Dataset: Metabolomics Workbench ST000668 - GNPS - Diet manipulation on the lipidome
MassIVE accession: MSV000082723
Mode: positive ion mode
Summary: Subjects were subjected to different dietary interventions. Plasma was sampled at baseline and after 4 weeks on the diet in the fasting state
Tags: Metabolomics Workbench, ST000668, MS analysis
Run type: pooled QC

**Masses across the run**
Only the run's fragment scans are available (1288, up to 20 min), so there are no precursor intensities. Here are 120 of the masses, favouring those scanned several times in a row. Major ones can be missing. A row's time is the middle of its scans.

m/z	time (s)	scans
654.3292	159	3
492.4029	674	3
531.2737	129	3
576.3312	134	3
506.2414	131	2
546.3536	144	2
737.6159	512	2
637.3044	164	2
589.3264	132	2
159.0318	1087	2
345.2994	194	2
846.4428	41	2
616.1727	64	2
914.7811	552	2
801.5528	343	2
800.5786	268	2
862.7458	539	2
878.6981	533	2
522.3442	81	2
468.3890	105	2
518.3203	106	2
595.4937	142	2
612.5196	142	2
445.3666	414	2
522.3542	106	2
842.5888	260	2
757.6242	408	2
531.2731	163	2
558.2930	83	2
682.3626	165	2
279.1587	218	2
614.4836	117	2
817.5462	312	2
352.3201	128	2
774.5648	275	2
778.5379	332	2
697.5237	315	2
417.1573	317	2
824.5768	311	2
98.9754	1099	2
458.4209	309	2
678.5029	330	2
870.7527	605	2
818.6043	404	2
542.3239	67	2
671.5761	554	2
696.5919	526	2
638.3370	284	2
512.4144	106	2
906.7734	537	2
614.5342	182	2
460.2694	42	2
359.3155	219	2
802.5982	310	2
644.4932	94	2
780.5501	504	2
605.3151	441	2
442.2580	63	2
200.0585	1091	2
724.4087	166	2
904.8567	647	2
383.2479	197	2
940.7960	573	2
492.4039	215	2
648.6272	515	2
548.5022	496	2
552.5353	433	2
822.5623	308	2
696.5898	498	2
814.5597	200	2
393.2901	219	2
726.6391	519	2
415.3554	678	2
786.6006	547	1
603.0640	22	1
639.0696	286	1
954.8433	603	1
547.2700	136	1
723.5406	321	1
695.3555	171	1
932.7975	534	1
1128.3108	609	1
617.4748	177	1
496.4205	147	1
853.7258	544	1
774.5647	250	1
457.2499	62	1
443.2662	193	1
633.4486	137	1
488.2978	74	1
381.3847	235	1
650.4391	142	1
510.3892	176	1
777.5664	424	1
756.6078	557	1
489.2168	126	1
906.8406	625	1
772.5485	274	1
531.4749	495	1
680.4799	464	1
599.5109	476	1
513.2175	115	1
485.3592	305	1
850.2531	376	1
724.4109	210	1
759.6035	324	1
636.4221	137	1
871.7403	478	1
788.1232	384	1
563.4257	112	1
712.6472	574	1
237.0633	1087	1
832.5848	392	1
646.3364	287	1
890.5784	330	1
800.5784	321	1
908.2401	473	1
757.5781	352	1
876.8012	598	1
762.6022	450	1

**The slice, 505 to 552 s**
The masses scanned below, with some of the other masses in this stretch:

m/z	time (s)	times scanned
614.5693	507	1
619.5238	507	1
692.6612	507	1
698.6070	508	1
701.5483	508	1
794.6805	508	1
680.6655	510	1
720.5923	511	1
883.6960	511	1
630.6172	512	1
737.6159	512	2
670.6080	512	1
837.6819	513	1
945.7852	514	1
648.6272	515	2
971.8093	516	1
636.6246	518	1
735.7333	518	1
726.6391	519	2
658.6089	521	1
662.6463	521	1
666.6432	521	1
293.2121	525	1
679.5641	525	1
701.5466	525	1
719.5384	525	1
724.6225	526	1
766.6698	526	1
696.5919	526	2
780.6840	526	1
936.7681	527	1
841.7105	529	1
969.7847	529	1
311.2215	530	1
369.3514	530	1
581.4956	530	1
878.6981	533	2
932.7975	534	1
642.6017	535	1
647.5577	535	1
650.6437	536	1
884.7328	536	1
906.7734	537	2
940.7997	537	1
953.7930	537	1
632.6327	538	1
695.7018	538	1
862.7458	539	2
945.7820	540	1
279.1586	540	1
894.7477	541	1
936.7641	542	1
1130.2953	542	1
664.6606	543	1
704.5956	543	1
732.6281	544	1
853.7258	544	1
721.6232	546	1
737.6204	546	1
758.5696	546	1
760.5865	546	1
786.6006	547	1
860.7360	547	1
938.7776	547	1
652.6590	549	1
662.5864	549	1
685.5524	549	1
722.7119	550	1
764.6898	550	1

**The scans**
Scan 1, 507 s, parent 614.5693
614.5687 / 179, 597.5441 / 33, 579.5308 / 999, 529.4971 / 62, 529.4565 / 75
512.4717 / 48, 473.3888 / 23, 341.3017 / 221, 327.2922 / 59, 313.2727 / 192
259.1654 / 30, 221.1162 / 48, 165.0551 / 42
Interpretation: Level 3: DG 16:0_18:0 | C37H72O5 | [M+NH4]+.
Peak formulas, by exact mass: m/z 614.5687 C37H76NO5+ precursor; m/z 579.5308 C37H71O4+ (loss of H2O + NH3); m/z 529.4971 C36H65O2+; m/z 313.2727 C19H37O3+

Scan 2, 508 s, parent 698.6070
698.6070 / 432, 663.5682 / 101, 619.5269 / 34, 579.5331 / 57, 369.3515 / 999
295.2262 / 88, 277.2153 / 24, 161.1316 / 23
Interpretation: Ion C45H80NO4+, likely [M+NH4]+ of C45H76O4; structure open. (p = 0.99).
Peak formulas, by exact mass: m/z 698.6070 C45H80NO4+ precursor; m/z 663.5682 C45H75O3+ (loss of H2O + NH3); m/z 579.5331 C37H71O4+; m/z 369.3515 C27H45+; m/z 295.2262 C18H31O3+

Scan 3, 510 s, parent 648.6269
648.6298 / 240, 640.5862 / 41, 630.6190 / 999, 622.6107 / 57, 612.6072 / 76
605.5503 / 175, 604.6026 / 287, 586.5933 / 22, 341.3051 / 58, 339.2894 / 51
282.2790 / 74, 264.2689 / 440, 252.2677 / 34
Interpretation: ceramide; Cer 18:1;O2/24:1; C42H81NO3; [M+H]+.
Peak formulas, by exact mass: m/z 648.6298 C42H82NO3+ precursor; m/z 630.6190 C42H80NO2+ (loss of H2O); m/z 622.6107 C40H80NO3+ (loss of C2H2); m/z 612.6072 C42H78NO+ (loss of 2 H2O); m/z 604.6026 C40H78NO2+ (loss of C2H4O); m/z 341.3051 C21H41O3+; m/z 339.2894 C21H39O3+; m/z 282.2790 C18H36NO+; m/z 264.2689 C18H34N+

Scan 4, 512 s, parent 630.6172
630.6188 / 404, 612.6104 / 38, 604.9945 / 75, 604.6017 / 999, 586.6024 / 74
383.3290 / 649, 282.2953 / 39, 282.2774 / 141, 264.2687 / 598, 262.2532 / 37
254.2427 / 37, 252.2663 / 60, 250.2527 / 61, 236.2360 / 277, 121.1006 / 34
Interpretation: Comes out with scan 3, and together they fit one molecule, C42H81NO3, as [M+H]+ there and [M+H-H2O]+ here. That would make the ion C42H80NO2+.
Peak formulas, by exact mass: m/z 630.6188 C42H80NO2+ precursor; m/z 604.6017 C40H78NO2+ (loss of C2H2); m/z 282.2774 C18H36NO+; m/z 264.2687 C18H34N+; m/z 250.2527 C17H32N+; m/z 236.2360 C16H30N+

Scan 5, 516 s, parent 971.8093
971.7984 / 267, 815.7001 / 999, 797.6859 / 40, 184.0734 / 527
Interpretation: Ion formula probably C56H112N2O8P+. (p = 0.64).
Peak formulas, by exact mass: m/z 815.7001 C47H96N2O6P+; m/z 184.0734 C5H15NO4P+

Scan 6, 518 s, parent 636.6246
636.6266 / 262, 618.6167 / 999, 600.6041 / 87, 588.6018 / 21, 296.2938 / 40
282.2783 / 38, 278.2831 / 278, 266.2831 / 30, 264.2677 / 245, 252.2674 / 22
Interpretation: Composition C41H82NO3+; not identified further. (p = 1.00).
Peak formulas, by exact mass: m/z 636.6266 C41H82NO3+ precursor; m/z 618.6167 C41H80NO2+ (loss of H2O); m/z 600.6041 C41H78NO+ (loss of 2 H2O); m/z 296.2938 C19H38NO+; m/z 278.2831 C19H36N+; m/z 264.2677 C18H34N+

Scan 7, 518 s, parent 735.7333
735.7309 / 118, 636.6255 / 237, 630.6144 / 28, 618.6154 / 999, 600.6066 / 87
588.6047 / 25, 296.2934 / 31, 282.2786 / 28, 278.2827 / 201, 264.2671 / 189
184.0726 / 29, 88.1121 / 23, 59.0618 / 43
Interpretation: Tentatively the lipid Cer 47:2;O2 (C47H91NO3, [M+NH4]+). (p = 0.68).
Peak formulas, by exact mass: m/z 735.7309 C47H95N2O3+ precursor; m/z 636.6255 C41H82NO3+ (loss of C6H13N); m/z 618.6154 C41H80NO2+; m/z 278.2827 C19H36N+; m/z 264.2671 C18H34N+

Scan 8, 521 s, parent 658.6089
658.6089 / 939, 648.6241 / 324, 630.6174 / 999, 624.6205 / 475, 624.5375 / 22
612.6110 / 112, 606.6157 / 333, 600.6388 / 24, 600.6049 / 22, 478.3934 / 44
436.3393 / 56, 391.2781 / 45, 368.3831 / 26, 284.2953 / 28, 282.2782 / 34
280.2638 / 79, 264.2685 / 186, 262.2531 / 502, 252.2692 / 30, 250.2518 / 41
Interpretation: Tentatively the lipid Cer 41:1;O2 (C41H81NO3, [M+Na]+). (p = 0.67).
Peak formulas, by exact mass: m/z 658.6089 C41H81NNaO3+ precursor; m/z 630.6174 C40H81NNaO2+ (loss of CO); m/z 606.6157 C40H80NO2+ (loss of CHNaO); m/z 280.2638 C18H34NO+; m/z 264.2685 C18H34N+; m/z 262.2531 C18H32N+

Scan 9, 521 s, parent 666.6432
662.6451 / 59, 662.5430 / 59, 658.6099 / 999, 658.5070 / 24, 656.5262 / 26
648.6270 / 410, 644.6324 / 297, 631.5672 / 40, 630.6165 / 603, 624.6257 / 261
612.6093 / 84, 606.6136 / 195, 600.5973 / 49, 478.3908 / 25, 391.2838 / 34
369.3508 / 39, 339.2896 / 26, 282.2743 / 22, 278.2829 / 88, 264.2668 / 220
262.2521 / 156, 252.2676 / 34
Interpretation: Ion formula probably C42H84NO4+. A better scan would help confirm this. (p = 0.61).
Peak formulas, by exact mass: m/z 648.6270 C42H82NO3+ (loss of H2O); m/z 630.6165 C42H80NO2+ (loss of 2 H2O); m/z 624.6257 C40H82NO3+ (loss of C2H2O); m/z 612.6093 C42H78NO+ (loss of 3 H2O); m/z 606.6136 C40H80NO2+ (loss of C2H4O2); m/z 278.2829 C19H36N+; m/z 264.2668 C18H34N+; m/z 262.2521 C18H32N+

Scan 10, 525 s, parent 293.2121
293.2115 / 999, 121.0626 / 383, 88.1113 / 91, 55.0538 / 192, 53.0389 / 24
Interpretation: Ion formula probably C18H29O3+. Possibly formed in the source.

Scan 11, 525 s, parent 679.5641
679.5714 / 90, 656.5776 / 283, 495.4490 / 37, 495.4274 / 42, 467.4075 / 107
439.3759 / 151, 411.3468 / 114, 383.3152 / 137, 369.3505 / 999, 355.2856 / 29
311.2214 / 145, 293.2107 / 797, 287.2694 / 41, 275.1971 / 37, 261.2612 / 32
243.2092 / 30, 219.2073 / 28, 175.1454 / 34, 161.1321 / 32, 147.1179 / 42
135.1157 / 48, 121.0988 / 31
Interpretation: Composition C45H75O4+; not identified further. (p = 0.98).
Peak formulas, by exact mass: m/z 679.5714 C45H75O4+ precursor; m/z 467.4075 C29H55O4+; m/z 439.3759 C27H51O4+; m/z 411.3468 C25H47O4+; m/z 383.3152 C23H43O4+; m/z 369.3505 C27H45+; m/z 311.2214 C18H31O4+; m/z 293.2107 C18H29O3+; m/z 135.1157 C10H15+

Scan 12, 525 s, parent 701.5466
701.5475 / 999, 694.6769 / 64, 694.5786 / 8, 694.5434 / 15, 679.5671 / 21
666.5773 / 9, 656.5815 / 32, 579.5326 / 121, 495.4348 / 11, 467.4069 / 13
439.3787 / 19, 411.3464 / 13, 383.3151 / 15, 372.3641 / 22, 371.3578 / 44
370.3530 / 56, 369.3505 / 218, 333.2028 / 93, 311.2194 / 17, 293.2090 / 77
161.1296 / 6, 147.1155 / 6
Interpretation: Ion C45H74NaO4+, likely [M+Na]+ of C45H74O4; structure open. Another ion of the same compound would help confirm this. (p = 0.91).
Peak formulas, by exact mass: m/z 701.5475 C45H74NaO4+ precursor; m/z 495.4348 C29H60NaO4+; m/z 439.3787 C27H51O4+; m/z 333.2028 C18H30NaO4+

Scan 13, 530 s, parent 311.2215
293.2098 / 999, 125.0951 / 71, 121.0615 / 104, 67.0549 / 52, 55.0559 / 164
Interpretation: Ion C18H31O4+, likely [M+H]+ of C18H30O4; structure open. (p = 0.89).
Structure candidates for C18H30O4 [M+H]+, most likely first: Plymuthipyranone B, CCCCCCCCCC1CC(=O)C(=C(O)CCC)C(=O)O1 27%; 3-(1-hydroxydecylidene)-6-propyloxane-2,4-dione, CCCCCCCCCC(O)=C1C(=O)CC(CCC)OC1=O 5%; 3-(1-hydroxyoctylidene)-6-pentyloxane-2,4-dione, CCCCCCCC(O)=C1C(=O)CC(CCCCC)OC1=O 4%; other 64%
Peak formulas, by exact mass: m/z 293.2098 C18H29O3+ (loss of H2O); m/z 125.0951 C8H13O+; m/z 67.0549 C5H7+

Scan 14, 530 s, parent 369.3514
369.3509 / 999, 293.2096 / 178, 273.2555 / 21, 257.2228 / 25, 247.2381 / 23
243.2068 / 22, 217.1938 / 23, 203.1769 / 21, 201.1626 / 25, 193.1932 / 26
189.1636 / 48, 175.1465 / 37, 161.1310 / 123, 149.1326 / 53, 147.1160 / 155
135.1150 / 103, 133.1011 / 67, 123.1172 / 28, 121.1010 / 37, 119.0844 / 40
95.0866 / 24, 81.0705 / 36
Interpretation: Ion formula probably C27H45+. Possibly formed in the source.

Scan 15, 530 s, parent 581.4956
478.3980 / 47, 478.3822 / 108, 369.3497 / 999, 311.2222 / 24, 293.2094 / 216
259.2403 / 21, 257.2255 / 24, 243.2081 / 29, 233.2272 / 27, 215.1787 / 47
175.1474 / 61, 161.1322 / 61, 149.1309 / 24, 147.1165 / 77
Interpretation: Fragments with one fitting formula: 161.1322 C12H17+, 147.1165 C11H15+.

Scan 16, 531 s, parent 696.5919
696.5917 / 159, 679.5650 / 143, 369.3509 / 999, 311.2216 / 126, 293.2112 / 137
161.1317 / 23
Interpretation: Comes out with scan 12, and the two masses fit one molecule, C45H74O4, as [M+Na]+ there and [M+NH4]+ here. So this ion is probably C45H78NO4+.
Peak formulas, by exact mass: m/z 696.5917 C45H78NO4+ precursor; m/z 679.5650 C45H75O4+ (loss of NH3); m/z 369.3509 C27H45+; m/z 311.2216 C18H31O4+; m/z 293.2112 C18H29O3+

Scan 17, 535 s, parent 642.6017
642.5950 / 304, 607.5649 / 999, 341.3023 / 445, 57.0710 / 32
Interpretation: Ion formula probably C39H80NO5+.
Peak formulas, by exact mass: m/z 642.5950 C39H80NO5+ precursor; m/z 607.5649 C39H75O4+ (loss of H2O + NH3); m/z 341.3023 C21H41O3+

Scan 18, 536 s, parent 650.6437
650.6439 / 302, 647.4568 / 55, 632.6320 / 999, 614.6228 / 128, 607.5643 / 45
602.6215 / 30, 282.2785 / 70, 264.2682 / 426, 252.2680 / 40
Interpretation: [M+H]+ of Cer 18:1;O2/24:0, C42H83NO3 (rule-based lipid annotation).
Peak formulas, by exact mass: m/z 650.6439 C42H84NO3+ precursor; m/z 632.6320 C42H82NO2+ (loss of H2O); m/z 614.6228 C42H80NO+ (loss of 2 H2O); m/z 282.2785 C18H36NO+; m/z 264.2682 C18H34N+

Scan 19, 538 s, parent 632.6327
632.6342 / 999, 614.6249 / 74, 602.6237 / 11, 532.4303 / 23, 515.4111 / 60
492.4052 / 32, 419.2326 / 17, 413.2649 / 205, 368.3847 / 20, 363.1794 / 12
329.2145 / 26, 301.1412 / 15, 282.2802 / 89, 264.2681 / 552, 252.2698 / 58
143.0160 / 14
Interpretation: Elutes with scan 18, and together they fit one molecule, C42H83NO3, as [M+H]+ there and [M+H-H2O]+ here. So this ion is probably C42H82NO2+.
Peak formulas, by exact mass: m/z 632.6342 C42H82NO2+ precursor; m/z 614.6249 C42H80NO+ (loss of H2O); m/z 282.2802 C18H36NO+; m/z 264.2681 C18H34N+; m/z 252.2698 C17H34N+

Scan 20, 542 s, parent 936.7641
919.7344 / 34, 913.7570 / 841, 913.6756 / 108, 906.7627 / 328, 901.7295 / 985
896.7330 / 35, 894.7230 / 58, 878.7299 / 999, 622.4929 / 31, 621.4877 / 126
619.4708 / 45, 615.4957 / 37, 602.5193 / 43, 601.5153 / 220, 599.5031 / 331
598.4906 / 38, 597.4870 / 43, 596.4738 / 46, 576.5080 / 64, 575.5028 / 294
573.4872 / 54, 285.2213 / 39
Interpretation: Ion formula probably C59H102NO7+. (p = 0.53).
Peak formulas, by exact mass: m/z 901.7295 C59H97O6+ (loss of H2O + NH3); m/z 894.7230 C56H96NO7+ (loss of C3H6); m/z 878.7299 C57H98O6+•; m/z 621.4877 C41H65O4+; m/z 619.4708 C41H63O4+; m/z 601.5153 C39H69O4+; m/z 599.5031 C39H67O4+; m/z 597.4870 C39H65O4+; m/z 575.5028 C37H67O4+; m/z 573.4872 C37H65O4+

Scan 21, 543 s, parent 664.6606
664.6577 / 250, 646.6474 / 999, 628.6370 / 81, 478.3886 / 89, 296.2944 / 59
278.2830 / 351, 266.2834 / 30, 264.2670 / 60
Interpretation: Composition C43H86NO3+; not identified further. (p = 1.00).
Peak formulas, by exact mass: m/z 664.6577 C43H86NO3+ precursor; m/z 646.6474 C43H84NO2+ (loss of H2O); m/z 628.6370 C43H82NO+ (loss of 2 H2O); m/z 296.2944 C19H38NO+; m/z 278.2830 C19H36N+; m/z 264.2670 C18H34N+

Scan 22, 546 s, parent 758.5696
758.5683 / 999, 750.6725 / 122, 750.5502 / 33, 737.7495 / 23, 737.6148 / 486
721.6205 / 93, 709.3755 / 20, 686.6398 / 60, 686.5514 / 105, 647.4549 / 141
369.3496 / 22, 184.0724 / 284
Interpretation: Level 3: PC 34:2 | C42H80NO8P | [M+H]+.
Peak formulas, by exact mass: m/z 758.5683 C42H81NO8P+ precursor; m/z 369.3496 C27H45+; m/z 184.0724 C5H15NO4P+

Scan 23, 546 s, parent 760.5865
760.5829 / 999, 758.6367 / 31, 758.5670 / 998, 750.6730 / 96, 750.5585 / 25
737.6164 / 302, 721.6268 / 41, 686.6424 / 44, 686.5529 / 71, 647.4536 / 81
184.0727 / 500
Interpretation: [M+H]+ of PC 34:1, C42H82NO8P (rule-based lipid annotation).
Peak formulas, by exact mass: m/z 760.5829 C42H83NO8P+ precursor; m/z 184.0727 C5H15NO4P+

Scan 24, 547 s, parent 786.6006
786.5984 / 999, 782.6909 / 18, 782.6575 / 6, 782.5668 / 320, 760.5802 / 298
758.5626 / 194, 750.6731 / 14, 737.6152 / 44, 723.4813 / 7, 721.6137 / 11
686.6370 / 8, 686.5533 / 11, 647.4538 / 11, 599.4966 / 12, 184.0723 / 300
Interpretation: [M+H]+ of PC 36:2, C44H84NO8P (rule-based lipid annotation).
Peak formulas, by exact mass: m/z 786.5984 C44H85NO8P+ precursor; m/z 760.5802 C42H83NO8P+ (loss of C2H2); m/z 184.0723 C5H15NO4P+

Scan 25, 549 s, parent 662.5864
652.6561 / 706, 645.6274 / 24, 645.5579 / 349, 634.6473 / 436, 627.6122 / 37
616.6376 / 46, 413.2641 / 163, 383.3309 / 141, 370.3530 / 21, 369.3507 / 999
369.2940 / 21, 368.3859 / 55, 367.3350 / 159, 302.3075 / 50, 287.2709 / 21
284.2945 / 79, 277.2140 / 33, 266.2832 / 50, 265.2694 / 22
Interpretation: CE 18:4, C45H72O2, [M+NH4]+; cholesteryl ester by its class-specific fragments.
Peak formulas, by exact mass: m/z 645.5579 C45H73O2+ (loss of NH3); m/z 383.3309 C27H43O+; m/z 369.3507 C27H45+; m/z 368.3859 C24H50NO+; m/z 367.3350 C27H43+; m/z 284.2945 C18H38NO+; m/z 266.2832 C18H36N+

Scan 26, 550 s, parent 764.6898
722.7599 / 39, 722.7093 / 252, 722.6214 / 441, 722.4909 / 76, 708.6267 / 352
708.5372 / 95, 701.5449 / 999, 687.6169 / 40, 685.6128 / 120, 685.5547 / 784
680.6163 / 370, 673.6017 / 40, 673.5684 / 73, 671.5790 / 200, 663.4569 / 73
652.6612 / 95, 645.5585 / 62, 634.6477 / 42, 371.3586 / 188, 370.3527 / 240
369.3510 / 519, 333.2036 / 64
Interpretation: Ion formula probably C51H90NO3+. Much of the strong signal is not assigned to this ion.

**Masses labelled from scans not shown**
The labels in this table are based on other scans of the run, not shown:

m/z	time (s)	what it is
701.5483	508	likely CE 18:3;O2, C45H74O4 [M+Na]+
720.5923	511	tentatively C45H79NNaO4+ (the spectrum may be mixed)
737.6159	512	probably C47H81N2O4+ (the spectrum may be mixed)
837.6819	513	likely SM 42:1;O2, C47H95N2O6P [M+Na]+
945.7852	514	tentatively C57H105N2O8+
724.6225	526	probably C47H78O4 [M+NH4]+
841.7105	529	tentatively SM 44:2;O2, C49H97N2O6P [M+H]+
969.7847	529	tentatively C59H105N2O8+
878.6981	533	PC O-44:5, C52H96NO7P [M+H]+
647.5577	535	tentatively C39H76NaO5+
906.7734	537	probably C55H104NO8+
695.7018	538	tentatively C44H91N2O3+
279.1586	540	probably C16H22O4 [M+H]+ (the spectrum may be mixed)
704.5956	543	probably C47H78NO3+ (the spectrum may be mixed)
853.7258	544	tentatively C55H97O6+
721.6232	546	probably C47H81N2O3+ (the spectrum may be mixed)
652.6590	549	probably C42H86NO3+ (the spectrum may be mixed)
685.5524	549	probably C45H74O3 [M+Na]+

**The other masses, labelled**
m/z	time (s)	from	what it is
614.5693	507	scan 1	DG 16:0_18:0, C37H72O5 [M+NH4]+
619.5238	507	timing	probably [M+Na]+ of the molecule that gives 614.5693 (DG 16:0_18:0)
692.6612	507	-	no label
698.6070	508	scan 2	probably C45H76O4 [M+NH4]+
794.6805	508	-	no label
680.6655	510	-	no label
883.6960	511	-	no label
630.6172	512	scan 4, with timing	probably [M+H-H2O]+ of the molecule that gives 648.6272 (Cer 18:1;O2/24:1)
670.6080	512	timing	probably [M+Na]+ of the molecule that gives 648.6272 (Cer 18:1;O2/24:1)
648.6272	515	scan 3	Cer 18:1;O2/24:1, C42H81NO3 [M+H]+
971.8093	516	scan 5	tentatively C56H112N2O8P+
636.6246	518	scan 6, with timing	probably [M+H]+ of the molecule that gives 658.6089 (tentatively Cer 41:1;O2)
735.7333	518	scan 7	tentatively Cer 47:2;O2, C47H91NO3 [M+NH4]+
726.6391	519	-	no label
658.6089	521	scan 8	tentatively Cer 41:1;O2, C41H81NO3 [M+Na]+
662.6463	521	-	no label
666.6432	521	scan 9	tentatively C42H84NO4+
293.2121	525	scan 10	tentatively C18H29O3+
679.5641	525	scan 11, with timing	probably [M+H]+ of the molecule that gives 696.5919 (C45H74O4)
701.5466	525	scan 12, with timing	probably [M+Na]+ of the molecule that gives 696.5919 (C45H74O4)
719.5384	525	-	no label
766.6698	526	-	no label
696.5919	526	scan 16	probably C45H74O4 [M+NH4]+
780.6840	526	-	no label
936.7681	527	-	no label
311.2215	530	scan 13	probably C18H30O4 [M+H]+
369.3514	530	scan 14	tentatively C27H45+
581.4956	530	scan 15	no label
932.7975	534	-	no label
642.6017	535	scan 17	tentatively C39H80NO5+
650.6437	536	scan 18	Cer 18:1;O2/24:0, C42H83NO3 [M+H]+
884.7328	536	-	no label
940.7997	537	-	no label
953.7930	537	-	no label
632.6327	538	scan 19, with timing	probably [M+H-H2O]+ of the molecule that gives 650.6437 (Cer 18:1;O2/24:0)
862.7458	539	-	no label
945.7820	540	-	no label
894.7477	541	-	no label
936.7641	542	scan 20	tentatively C59H102NO7+
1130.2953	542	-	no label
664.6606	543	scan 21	C43H86NO3+
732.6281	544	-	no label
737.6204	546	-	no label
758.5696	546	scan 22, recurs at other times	PC 34:2, C42H80NO8P [M+H]+ (perhaps background, or a peak's tail)
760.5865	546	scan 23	PC 34:1, C42H82NO8P [M+H]+
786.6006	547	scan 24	PC 36:2, C44H84NO8P [M+H]+
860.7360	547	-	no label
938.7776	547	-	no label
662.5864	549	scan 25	CE 18:4, C45H72O2 [M+NH4]+
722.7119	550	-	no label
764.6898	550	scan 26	tentatively C51H90NO3+ (the spectrum may be mixed)

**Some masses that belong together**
- At 507 s, 2 masses probably come from one molecule, DG 16:0_18:0 (C37H72O5): 614.5693 [M+NH4]+ and 619.5238 [M+Na]+.
- At 515 s, 3 masses probably come from one molecule, Cer 18:1;O2/24:1 (C42H81NO3): 648.6272 [M+H]+, 670.6080 [M+Na]+ and 630.6172 [M+H-H2O]+.
- At 521 s, 2 masses probably come from one molecule, tentatively Cer 41:1;O2 (C41H81NO3): 658.6089 [M+Na]+ and 636.6246 [M+H]+.
- At 526 s, 3 masses probably come from one molecule, C45H74O4: 696.5919 [M+NH4]+, 679.5641 [M+H]+ and 701.5466 [M+Na]+.
- At 536 s, 2 masses probably come from one molecule, Cer 18:1;O2/24:0 (C42H83NO3): 650.6437 [M+H]+ and 632.6327 [M+H-H2O]+.